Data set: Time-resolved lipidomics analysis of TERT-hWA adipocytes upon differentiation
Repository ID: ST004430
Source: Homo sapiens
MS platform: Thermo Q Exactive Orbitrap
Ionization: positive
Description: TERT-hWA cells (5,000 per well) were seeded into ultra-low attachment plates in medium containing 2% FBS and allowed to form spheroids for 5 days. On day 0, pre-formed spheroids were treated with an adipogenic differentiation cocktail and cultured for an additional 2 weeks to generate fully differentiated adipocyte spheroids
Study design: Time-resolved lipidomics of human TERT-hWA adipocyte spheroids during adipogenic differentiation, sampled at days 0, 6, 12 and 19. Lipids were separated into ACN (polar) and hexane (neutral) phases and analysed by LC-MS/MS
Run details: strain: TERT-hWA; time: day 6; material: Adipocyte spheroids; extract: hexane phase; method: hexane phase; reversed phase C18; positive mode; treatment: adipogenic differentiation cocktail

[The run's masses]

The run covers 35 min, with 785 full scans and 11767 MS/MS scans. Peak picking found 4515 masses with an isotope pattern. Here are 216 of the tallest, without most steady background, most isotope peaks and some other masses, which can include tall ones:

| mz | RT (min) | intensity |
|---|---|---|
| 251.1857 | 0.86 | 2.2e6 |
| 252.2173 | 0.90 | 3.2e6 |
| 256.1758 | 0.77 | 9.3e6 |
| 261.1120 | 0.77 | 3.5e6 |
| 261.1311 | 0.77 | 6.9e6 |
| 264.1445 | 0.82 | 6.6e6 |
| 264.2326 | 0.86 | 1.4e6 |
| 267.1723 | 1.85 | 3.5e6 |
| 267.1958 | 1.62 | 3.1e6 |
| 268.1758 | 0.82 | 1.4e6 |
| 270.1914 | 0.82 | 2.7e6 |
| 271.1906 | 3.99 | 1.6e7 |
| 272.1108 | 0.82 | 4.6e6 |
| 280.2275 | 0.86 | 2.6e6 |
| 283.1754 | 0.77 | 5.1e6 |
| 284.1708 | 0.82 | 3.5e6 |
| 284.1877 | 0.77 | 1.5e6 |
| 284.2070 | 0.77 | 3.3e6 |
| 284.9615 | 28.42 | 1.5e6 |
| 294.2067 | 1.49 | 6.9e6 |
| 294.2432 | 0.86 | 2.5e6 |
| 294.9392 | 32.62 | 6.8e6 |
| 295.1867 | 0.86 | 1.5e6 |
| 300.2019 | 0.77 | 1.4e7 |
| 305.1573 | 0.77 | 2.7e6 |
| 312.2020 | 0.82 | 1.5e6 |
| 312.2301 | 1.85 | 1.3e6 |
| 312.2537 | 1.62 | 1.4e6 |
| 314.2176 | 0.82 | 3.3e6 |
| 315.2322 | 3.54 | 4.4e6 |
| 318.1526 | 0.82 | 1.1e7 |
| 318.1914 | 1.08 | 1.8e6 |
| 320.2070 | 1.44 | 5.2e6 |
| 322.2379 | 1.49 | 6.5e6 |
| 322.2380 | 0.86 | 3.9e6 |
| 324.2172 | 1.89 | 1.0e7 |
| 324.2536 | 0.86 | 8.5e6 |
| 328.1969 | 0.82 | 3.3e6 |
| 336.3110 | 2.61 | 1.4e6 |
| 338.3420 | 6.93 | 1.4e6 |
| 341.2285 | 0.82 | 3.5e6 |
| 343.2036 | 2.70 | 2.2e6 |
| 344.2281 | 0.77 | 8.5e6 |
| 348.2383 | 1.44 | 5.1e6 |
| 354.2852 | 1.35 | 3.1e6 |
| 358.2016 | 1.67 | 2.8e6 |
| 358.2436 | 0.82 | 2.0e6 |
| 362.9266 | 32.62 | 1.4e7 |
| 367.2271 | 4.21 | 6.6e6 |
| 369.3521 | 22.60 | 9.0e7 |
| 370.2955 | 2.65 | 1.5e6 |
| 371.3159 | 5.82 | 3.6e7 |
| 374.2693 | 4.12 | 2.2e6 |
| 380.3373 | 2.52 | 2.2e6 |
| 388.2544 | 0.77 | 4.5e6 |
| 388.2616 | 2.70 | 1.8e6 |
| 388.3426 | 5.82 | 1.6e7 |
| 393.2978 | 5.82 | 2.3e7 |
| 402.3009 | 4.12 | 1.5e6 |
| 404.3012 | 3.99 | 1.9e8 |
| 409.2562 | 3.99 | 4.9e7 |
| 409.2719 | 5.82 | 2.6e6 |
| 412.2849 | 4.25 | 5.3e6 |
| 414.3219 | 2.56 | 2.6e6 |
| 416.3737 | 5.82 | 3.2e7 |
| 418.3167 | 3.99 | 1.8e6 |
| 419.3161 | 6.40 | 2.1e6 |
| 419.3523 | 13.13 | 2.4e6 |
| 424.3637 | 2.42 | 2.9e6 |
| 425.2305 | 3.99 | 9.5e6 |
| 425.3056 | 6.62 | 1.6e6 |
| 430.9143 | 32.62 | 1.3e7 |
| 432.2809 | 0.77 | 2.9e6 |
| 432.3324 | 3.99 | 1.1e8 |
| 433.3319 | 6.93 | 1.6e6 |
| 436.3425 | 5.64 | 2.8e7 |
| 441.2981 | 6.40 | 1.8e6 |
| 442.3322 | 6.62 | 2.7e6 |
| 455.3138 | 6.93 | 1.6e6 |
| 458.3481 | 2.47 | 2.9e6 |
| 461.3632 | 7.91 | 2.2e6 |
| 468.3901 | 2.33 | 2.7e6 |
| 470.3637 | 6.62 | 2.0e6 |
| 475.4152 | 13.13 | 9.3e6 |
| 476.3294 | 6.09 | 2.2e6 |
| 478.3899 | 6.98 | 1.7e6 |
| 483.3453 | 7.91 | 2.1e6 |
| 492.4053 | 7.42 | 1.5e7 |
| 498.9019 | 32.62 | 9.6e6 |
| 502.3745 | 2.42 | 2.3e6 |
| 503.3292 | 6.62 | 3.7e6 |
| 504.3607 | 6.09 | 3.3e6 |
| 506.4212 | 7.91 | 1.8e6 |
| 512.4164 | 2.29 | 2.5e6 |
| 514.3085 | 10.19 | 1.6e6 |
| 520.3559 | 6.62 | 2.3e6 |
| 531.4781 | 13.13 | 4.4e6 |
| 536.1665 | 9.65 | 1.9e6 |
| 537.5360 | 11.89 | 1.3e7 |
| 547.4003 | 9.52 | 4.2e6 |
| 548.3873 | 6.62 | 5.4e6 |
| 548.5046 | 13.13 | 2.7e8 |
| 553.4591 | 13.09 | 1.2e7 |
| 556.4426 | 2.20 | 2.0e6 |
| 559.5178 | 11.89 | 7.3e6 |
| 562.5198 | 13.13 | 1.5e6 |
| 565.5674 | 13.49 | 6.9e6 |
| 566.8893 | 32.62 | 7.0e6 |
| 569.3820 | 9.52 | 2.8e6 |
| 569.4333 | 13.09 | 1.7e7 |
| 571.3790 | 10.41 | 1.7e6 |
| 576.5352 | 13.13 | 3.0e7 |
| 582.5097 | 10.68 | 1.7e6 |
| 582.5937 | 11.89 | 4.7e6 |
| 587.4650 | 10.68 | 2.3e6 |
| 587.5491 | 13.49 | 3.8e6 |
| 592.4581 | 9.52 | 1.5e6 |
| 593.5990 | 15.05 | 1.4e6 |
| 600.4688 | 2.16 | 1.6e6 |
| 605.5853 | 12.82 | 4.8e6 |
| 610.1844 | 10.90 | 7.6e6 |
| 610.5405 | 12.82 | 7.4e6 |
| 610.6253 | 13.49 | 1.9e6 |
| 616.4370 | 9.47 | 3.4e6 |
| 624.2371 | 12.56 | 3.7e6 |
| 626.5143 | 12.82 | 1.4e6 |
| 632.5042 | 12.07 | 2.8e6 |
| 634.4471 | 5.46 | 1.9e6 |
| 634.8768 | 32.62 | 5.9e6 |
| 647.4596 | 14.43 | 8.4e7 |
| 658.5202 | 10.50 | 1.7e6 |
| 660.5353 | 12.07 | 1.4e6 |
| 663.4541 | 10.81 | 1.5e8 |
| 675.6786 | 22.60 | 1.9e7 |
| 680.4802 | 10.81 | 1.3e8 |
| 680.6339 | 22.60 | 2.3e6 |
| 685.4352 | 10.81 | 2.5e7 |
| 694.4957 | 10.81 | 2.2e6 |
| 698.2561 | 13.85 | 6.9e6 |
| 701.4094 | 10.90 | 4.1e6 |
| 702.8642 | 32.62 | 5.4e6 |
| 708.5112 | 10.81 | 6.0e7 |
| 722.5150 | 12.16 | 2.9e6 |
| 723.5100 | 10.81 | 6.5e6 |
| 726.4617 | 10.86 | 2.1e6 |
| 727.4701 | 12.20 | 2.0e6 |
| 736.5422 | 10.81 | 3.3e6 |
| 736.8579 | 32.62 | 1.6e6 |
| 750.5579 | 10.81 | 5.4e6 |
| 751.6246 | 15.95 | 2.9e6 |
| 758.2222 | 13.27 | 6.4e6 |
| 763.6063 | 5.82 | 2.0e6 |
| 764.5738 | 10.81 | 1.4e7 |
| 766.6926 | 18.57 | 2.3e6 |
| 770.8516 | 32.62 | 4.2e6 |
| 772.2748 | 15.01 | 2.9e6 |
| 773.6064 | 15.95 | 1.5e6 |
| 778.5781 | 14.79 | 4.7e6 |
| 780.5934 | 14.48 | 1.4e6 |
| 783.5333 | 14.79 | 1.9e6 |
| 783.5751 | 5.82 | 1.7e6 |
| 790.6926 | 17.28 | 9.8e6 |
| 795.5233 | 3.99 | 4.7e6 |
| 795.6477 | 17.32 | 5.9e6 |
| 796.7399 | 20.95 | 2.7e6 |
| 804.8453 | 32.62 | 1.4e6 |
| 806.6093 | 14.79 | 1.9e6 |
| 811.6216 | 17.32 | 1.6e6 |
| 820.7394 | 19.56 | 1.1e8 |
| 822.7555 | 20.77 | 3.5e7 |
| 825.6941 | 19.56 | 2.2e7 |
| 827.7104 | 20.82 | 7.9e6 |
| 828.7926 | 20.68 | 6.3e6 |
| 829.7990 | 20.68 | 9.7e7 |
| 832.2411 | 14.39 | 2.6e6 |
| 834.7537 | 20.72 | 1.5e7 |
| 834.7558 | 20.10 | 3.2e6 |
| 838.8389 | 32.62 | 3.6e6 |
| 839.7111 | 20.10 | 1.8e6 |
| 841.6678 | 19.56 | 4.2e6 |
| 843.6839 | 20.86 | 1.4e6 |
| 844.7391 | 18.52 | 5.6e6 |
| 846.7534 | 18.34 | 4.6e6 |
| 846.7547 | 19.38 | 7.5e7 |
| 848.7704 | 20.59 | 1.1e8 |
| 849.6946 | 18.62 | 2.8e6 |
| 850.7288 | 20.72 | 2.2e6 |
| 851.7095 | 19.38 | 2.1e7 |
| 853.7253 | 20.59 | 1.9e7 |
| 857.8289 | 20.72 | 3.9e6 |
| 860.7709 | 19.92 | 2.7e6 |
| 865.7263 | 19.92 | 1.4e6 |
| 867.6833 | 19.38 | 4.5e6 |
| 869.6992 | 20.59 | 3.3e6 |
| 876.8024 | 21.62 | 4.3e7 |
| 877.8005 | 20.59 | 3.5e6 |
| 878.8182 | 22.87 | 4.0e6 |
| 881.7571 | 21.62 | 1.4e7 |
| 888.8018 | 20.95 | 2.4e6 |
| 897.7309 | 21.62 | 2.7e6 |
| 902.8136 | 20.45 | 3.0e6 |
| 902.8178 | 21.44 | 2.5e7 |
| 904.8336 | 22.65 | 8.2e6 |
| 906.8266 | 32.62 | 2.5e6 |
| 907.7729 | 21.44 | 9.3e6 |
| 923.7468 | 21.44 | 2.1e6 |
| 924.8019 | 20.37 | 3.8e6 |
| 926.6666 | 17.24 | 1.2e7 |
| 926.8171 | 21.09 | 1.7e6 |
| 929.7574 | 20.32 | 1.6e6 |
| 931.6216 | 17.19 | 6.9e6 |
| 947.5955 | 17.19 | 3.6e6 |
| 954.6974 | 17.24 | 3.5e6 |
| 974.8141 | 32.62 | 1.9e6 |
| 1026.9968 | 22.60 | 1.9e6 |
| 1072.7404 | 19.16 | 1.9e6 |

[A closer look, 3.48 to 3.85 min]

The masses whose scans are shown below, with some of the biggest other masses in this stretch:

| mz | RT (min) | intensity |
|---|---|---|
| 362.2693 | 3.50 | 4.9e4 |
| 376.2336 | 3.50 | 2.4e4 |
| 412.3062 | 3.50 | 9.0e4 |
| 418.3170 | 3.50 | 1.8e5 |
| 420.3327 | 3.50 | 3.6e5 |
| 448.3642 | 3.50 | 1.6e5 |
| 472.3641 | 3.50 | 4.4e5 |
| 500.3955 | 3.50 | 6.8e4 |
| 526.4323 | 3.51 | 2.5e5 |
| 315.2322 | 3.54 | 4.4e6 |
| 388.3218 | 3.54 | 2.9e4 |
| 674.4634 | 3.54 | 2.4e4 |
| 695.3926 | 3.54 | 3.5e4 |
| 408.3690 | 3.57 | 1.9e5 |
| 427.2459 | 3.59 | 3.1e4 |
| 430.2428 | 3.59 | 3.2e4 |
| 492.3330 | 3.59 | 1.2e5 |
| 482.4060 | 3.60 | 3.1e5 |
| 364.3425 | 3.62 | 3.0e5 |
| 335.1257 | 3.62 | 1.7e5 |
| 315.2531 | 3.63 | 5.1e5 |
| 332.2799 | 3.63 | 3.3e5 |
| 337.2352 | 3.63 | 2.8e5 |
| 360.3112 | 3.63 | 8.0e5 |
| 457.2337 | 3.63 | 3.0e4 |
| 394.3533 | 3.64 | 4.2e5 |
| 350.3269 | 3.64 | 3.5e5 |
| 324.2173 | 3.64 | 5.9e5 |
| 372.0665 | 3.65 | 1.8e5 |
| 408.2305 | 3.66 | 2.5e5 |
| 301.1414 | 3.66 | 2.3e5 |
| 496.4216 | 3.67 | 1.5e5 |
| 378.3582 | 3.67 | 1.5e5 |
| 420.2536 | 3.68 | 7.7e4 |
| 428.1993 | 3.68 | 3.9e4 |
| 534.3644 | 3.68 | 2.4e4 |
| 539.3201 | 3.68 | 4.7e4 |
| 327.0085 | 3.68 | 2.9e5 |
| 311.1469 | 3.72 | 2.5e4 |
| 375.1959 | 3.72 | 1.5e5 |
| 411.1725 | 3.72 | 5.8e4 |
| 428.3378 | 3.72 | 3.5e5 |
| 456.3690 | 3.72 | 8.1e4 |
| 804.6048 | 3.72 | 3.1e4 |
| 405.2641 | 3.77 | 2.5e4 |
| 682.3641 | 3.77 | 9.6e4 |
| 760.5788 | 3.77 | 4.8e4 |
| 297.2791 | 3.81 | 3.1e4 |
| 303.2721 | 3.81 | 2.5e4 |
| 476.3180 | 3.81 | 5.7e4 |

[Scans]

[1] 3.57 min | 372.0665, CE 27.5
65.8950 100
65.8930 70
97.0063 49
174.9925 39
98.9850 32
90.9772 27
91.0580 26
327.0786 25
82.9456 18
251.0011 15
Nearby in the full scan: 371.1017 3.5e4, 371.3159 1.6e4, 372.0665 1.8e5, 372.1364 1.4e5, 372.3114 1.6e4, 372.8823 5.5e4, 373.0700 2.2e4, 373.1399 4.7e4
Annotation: Likely inorganic or metal-containing ion. This scan alone may not settle the call. Estimated probability 0.78. The spectrum may be mixed.

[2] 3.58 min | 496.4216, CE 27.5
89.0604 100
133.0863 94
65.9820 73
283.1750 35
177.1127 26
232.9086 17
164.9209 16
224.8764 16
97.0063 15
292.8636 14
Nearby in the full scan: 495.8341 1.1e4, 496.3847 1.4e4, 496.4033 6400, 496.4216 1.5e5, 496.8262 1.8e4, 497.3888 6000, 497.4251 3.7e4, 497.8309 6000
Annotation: Likely formula C26H54O7 ([M+NH4]+, ion C26H58NO7+). Estimated probability 0.89.
Peak formulas, by exact mass:
283.1750 C12H27O7+

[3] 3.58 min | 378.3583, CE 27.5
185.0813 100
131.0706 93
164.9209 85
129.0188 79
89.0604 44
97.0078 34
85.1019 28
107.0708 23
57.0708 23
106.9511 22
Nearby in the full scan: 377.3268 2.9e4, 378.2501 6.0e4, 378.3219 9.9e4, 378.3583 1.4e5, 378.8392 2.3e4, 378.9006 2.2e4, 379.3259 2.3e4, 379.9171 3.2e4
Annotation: Best ion formula, uncertain: C21H48NO4+. The spectrum may be mixed.

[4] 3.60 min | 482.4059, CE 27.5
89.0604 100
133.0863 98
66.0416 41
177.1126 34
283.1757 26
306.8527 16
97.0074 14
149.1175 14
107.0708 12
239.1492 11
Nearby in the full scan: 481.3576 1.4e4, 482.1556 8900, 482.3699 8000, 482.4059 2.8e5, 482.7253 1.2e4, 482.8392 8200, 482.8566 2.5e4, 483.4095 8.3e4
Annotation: Likely formula C25H52O7 ([M+NH4]+, ion C25H56NO7+). Estimated probability 0.96. Class: Organooxygen compounds.
Peak formulas, by exact mass:
107.0708 C4H11O3+
149.1175 C7H17O3+
239.1492 C10H23O6+
283.1757 C12H27O7+ loss of C13H29N
Possible structures for C25H52O7 [M+NH4]+ (probability):
CCCCCCCCCCCCCOCCOCCOCCOCCOCCOCCO, p=0.15
CCCCCCCCCCCC(C)OCCOCCOCCOCCOCCOCCO (in silico), p=0.05
not listed, p=0.80

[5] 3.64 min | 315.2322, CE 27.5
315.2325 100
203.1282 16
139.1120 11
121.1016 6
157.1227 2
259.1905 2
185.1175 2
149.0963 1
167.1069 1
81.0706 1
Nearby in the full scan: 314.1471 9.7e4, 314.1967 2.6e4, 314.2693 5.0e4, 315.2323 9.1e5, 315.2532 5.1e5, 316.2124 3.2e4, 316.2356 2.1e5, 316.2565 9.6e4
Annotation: Composition C21H31O2+; not identified further. This scan alone may not settle the call.

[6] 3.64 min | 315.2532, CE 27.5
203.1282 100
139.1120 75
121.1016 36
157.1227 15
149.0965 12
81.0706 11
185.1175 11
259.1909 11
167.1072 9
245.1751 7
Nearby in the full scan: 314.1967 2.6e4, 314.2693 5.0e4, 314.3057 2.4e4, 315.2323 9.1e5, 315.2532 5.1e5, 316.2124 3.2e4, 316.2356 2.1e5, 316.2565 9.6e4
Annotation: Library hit: Dibutyl sebacate; C18H34O4; [M+H]+; CCCCOC(=O)CCCCCCCCC(=O)OCCCC. Compound class: Lipids and lipid-like molecules > Fatty Acyls.
Peak formulas, by exact mass:
81.0706 C6H9+
121.1016 C9H13+
139.1120 C9H15O+ loss of C9H20O3
149.0965 C10H13O+
157.1227 C9H17O2+ (piece *CCCCC(=O)OCCCC)
167.1072 C10H15O2+
185.1175 C10H17O3+ loss of C8H18O
203.1282 C10H19O4+ loss of C8H16
259.1909 C14H27O4+ (piece *OC(=O)CCCCCCCCC(=O)OCCCC)

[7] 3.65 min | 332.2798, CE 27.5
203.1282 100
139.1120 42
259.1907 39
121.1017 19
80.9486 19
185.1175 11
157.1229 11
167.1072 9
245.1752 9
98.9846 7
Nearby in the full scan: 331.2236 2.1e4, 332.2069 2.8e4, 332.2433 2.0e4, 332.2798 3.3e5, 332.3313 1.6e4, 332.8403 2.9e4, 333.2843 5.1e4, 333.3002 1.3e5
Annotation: Comes out with scan 6, and together they fit one molecule, C18H34O4, as [M+H]+ there and [M+NH4]+ here. [M+NH4]+ of C18H34O4, probably Dibutyl sebacate, CCCCOC(=O)CCCCCCCCC(=O)OCCCC. Estimated probability 0.74. Class: Fatty Acyls.
Peak formulas, by exact mass:
121.1017 C9H13+
139.1120 C9H15O+
157.1229 C9H17O2+ (piece *CCCCC(=O)OCCCC)
167.1072 C10H15O2+
203.1282 C10H19O4+ loss of C8H19N
245.1752 C13H25O4+ loss of C5H13N
259.1907 C14H27O4+ (piece *OC(=O)CCCCCCCCC(=O)OCCCC)
Possible structures for C18H34O4 [M+NH4]+ (probability):
Dibutyl sebacate, CCCCOC(=O)CCCCCCCCC(=O)OCCCC, p=0.74
1-O-butyl 10-O-(2-methylpropyl) decanedioate, CCCCOC(=O)CCCCCCCCC(=O)OCC(C)C, p=0.03
not listed, p=0.23

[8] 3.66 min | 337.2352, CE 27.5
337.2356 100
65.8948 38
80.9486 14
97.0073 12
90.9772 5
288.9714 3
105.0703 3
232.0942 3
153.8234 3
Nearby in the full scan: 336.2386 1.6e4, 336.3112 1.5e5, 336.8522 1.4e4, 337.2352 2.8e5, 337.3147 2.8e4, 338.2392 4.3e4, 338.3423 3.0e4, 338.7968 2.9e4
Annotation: Comes out with scan 6, and the two masses fit one molecule, C18H34O4, as [M+H]+ there and [M+Na]+ here. So this ion is probably C18H34NaO4+.

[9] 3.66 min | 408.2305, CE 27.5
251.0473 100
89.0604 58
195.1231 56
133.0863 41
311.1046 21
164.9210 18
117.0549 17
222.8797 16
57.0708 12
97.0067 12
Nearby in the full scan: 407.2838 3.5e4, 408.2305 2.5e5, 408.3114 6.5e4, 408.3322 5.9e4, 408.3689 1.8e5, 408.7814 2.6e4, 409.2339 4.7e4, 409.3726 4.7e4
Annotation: Low-mass fragments fit 133.0863 C6H13O3+, 117.0549 C5H9O3+, 89.0604 C4H9O2+. Often a marker: 133.0863 (polyethylene glycol unit), 89.0604 (polyethylene glycol unit); isomers are possible. The spectrum may be mixed.

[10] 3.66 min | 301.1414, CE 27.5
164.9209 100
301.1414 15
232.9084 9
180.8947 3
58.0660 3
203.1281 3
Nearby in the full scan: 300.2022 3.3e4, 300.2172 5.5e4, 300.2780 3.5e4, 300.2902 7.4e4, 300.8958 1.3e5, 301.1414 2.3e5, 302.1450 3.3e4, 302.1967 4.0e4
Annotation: Composition C16H22NaO4+; not identified further. This ion alone may not settle the call. Some main peaks are unassigned, so the spectrum may be mixed.

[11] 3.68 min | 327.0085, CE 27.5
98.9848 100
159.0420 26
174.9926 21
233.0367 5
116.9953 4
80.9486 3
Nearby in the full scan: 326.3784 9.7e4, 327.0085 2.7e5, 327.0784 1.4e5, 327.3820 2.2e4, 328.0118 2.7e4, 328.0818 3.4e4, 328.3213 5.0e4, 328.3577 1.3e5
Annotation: Best ion formula, uncertain: C9H19Cl3O4P+.

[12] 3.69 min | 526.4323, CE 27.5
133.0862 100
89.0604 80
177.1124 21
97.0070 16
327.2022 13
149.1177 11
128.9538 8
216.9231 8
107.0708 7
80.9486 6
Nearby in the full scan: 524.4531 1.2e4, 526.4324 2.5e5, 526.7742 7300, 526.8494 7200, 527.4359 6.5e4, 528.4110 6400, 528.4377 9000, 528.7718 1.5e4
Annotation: Likely formula C27H56O8 ([M+NH4]+, ion C27H60NO8+). Estimated probability 0.90. Class: Organooxygen compounds.
Peak formulas, by exact mass:
107.0708 C4H11O3+
149.1177 C7H17O3+
327.2022 C14H31O8+ loss of C13H29N
Possible structures for C27H56O8 [M+NH4]+ (probability):
CCCCCCCCCCCCCOCCOCCOCCOCCOCCOCCOCCO, p=0.27
CC(C)CCCCCCCCCCOCCOCCOCCOCCOCCOCCOCCO, p=0.07
CCCCCCCCCCCC(C)OCCOCCOCCOCCOCCOCCOCCO (in silico), p=0.04
not listed, p=0.62

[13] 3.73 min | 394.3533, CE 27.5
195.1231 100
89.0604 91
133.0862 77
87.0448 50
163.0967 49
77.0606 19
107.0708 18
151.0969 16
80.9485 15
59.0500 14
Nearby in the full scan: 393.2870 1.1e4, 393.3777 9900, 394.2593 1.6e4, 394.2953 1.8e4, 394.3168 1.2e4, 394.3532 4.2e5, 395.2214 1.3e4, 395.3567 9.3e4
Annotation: Best ion formula, uncertain: C21H48NO5+. Estimated probability 0.66.
Peak formulas, by exact mass:
59.0500 C3H7O+
77.0606 C3H9O2+
87.0448 C4H7O2+
107.0708 C4H11O3+
151.0969 C6H15O4+
163.0967 C7H15O4+
195.1231 C8H19O5+ loss of C13H29N
Possible structures for C21H44O5 [M+NH4]+ (probability):
2-[2-[2-(2-tridecoxyethoxy)ethoxy]ethoxy]ethanol, CCCCCCCCCCCCCOCCOCCOCCOCCO, p=0.14
not listed, p=0.86

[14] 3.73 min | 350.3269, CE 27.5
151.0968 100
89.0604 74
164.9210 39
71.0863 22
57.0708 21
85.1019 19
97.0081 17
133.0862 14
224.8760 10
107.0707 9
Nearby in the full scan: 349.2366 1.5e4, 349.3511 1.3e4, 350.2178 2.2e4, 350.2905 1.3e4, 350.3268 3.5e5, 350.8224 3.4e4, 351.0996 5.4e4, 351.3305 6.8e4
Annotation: Likely formula C19H40O4 ([M+NH4]+, ion C19H44NO4+). Estimated probability 0.93. Class: Organooxygen compounds.
Peak formulas, by exact mass:
57.0708 C4H9+
71.0863 C5H11+
85.1019 C6H13+
107.0707 C4H11O3+
151.0968 C6H15O4+ loss of C13H29N
Possible structures for C19H40O4 [M+NH4]+ (probability):
2-[2-(2-tridecoxyethoxy)ethoxy]ethanol, CCCCCCCCCCCCCOCCOCCOCCO, p=0.49
2-[2-(2-tridecan-2-yloxyethoxy)ethoxy]ethanol, CCCCCCCCCCCC(C)OCCOCCOCCO, p=0.05
not listed, p=0.46

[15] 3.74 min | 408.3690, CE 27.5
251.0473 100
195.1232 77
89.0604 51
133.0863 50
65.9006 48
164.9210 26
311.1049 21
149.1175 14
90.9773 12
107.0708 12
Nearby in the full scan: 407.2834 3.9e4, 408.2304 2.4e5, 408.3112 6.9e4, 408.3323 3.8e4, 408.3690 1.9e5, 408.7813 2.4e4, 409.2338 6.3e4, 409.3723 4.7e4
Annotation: Best ion formula, uncertain: C22H50NO5+. Some main peaks are unassigned, so the spectrum may be mixed. The spectrum may be mixed.

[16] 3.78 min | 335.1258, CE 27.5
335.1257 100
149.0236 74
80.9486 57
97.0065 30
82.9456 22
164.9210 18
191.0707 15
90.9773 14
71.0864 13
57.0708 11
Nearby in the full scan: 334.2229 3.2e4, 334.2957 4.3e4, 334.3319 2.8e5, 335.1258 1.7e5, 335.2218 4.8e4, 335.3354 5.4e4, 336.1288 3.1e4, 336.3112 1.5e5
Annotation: Composition C19H20NaO4+; not identified further. This ion alone may not settle the call. The spectrum may be mixed.

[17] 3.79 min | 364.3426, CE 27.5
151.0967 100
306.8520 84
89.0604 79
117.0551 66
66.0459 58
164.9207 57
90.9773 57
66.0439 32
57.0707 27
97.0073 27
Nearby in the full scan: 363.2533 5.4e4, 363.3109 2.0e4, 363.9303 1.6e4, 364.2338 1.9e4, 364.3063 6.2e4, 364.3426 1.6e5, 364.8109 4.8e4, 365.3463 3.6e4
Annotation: Tentatively 2-[2-(2-tetradecoxyethoxy)ethoxy]ethanol, CCCCCCCCCCCCCCOCCOCCOCCO or a related isomer (C20H42O4, [M+NH4]+). This scan alone may not settle the call. Estimated probability 0.55. The spectrum may be mixed.
Peak formulas, by exact mass:
57.0707 C4H9+
117.0551 C5H9O3+
151.0967 C6H15O4+

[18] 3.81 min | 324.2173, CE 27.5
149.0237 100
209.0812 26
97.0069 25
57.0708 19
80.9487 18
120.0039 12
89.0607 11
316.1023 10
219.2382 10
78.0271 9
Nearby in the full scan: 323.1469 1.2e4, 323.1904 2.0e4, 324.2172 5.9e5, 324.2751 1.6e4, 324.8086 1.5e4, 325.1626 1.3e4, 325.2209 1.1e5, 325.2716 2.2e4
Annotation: Likely formula C18H26O4 ([M+NH4]+, ion C18H30NO4+). Estimated probability 0.81. Class: Benzene and substituted derivatives. This scan alone may not settle the call.
Peak formulas, by exact mass:
57.0708 C4H9+
149.0237 C8H5O3+
209.0812 C11H13O4+ loss of C7H17N

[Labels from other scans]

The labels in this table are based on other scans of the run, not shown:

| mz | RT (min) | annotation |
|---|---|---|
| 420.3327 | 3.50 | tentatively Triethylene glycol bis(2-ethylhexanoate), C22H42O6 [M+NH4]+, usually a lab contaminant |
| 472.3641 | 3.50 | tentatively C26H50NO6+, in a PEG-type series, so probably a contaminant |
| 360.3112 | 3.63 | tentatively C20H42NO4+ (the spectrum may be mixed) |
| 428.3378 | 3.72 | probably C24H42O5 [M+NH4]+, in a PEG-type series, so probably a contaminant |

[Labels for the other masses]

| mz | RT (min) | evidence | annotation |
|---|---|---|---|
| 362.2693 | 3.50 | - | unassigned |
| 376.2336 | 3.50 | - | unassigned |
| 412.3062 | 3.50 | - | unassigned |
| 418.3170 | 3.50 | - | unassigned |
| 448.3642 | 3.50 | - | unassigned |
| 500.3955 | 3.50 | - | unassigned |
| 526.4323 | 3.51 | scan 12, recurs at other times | probably C27H56O8 [M+NH4]+ (perhaps background, or a peak's tail) |
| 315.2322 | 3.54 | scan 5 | probably C21H31O2+ |
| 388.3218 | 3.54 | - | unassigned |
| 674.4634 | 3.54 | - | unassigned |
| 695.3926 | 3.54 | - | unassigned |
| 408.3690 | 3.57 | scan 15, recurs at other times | tentatively C22H50NO5+ (the spectrum may be mixed) (perhaps background, or a peak's tail) |
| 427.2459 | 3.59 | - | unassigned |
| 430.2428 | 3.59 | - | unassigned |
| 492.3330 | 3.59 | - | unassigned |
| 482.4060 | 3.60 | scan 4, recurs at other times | probably C25H52O7 [M+NH4]+ (perhaps background, or a peak's tail) |
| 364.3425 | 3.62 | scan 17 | tentatively 2-[2-(2-tetradecoxyethoxy)ethoxy]ethanol or an isomer, C20H42O4 [M+NH4]+ (the spectrum may be mixed), usually a lab contaminant |
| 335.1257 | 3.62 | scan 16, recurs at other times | probably C19H20NaO4+ (the spectrum may be mixed) (perhaps background, or a peak's tail) |
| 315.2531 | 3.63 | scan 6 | putatively Dibutyl sebacate, C18H34O4 [M+H]+, usually a lab contaminant |
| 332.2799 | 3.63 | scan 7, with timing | probably [M+NH4]+ of the molecule that gives 315.2531 (putatively Dibutyl sebacate), usually a lab contaminant |
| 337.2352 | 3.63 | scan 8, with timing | probably [M+Na]+ of the molecule that gives 315.2531 (putatively Dibutyl sebacate), usually a lab contaminant |
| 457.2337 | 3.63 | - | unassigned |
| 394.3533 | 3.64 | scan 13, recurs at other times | tentatively C21H48NO5+ (perhaps background, or a peak's tail) |
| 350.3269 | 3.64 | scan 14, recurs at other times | probably C19H40O4 [M+NH4]+ (perhaps background, or a peak's tail) |
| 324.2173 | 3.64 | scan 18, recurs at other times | probably C18H26O4 [M+NH4]+ (perhaps background, or a peak's tail) |
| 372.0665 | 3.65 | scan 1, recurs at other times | probably an inorganic or metal-containing ion (perhaps background, or a peak's tail) |
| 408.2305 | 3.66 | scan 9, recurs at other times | unassigned (perhaps background, or a peak's tail) |
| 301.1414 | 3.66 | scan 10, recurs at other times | probably C16H22NaO4+ (the spectrum may be mixed) (perhaps background, or a peak's tail) |
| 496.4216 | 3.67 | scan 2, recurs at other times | probably C26H54O7 [M+NH4]+ (perhaps background, or a peak's tail) |
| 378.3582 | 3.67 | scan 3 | tentatively C21H48NO4+ (the spectrum may be mixed) |
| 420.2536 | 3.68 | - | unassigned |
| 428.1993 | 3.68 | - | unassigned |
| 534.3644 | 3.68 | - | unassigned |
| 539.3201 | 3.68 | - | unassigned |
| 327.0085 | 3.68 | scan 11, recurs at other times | tentatively C9H19Cl3O4P+ (perhaps background, or a peak's tail) |
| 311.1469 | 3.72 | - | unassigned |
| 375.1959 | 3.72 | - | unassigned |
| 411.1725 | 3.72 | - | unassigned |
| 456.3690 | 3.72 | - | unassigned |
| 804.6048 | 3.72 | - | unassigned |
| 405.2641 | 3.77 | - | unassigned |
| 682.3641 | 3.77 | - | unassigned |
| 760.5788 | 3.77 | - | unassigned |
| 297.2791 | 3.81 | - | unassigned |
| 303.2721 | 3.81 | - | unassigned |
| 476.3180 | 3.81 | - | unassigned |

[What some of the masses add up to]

- At 3.63 min, 3 masses probably come from one molecule, putatively Dibutyl sebacate (C18H34O4), usually a lab contaminant: 315.2531 [M+H]+, 337.2352 [M+Na]+ and 332.2799 [M+NH4]+.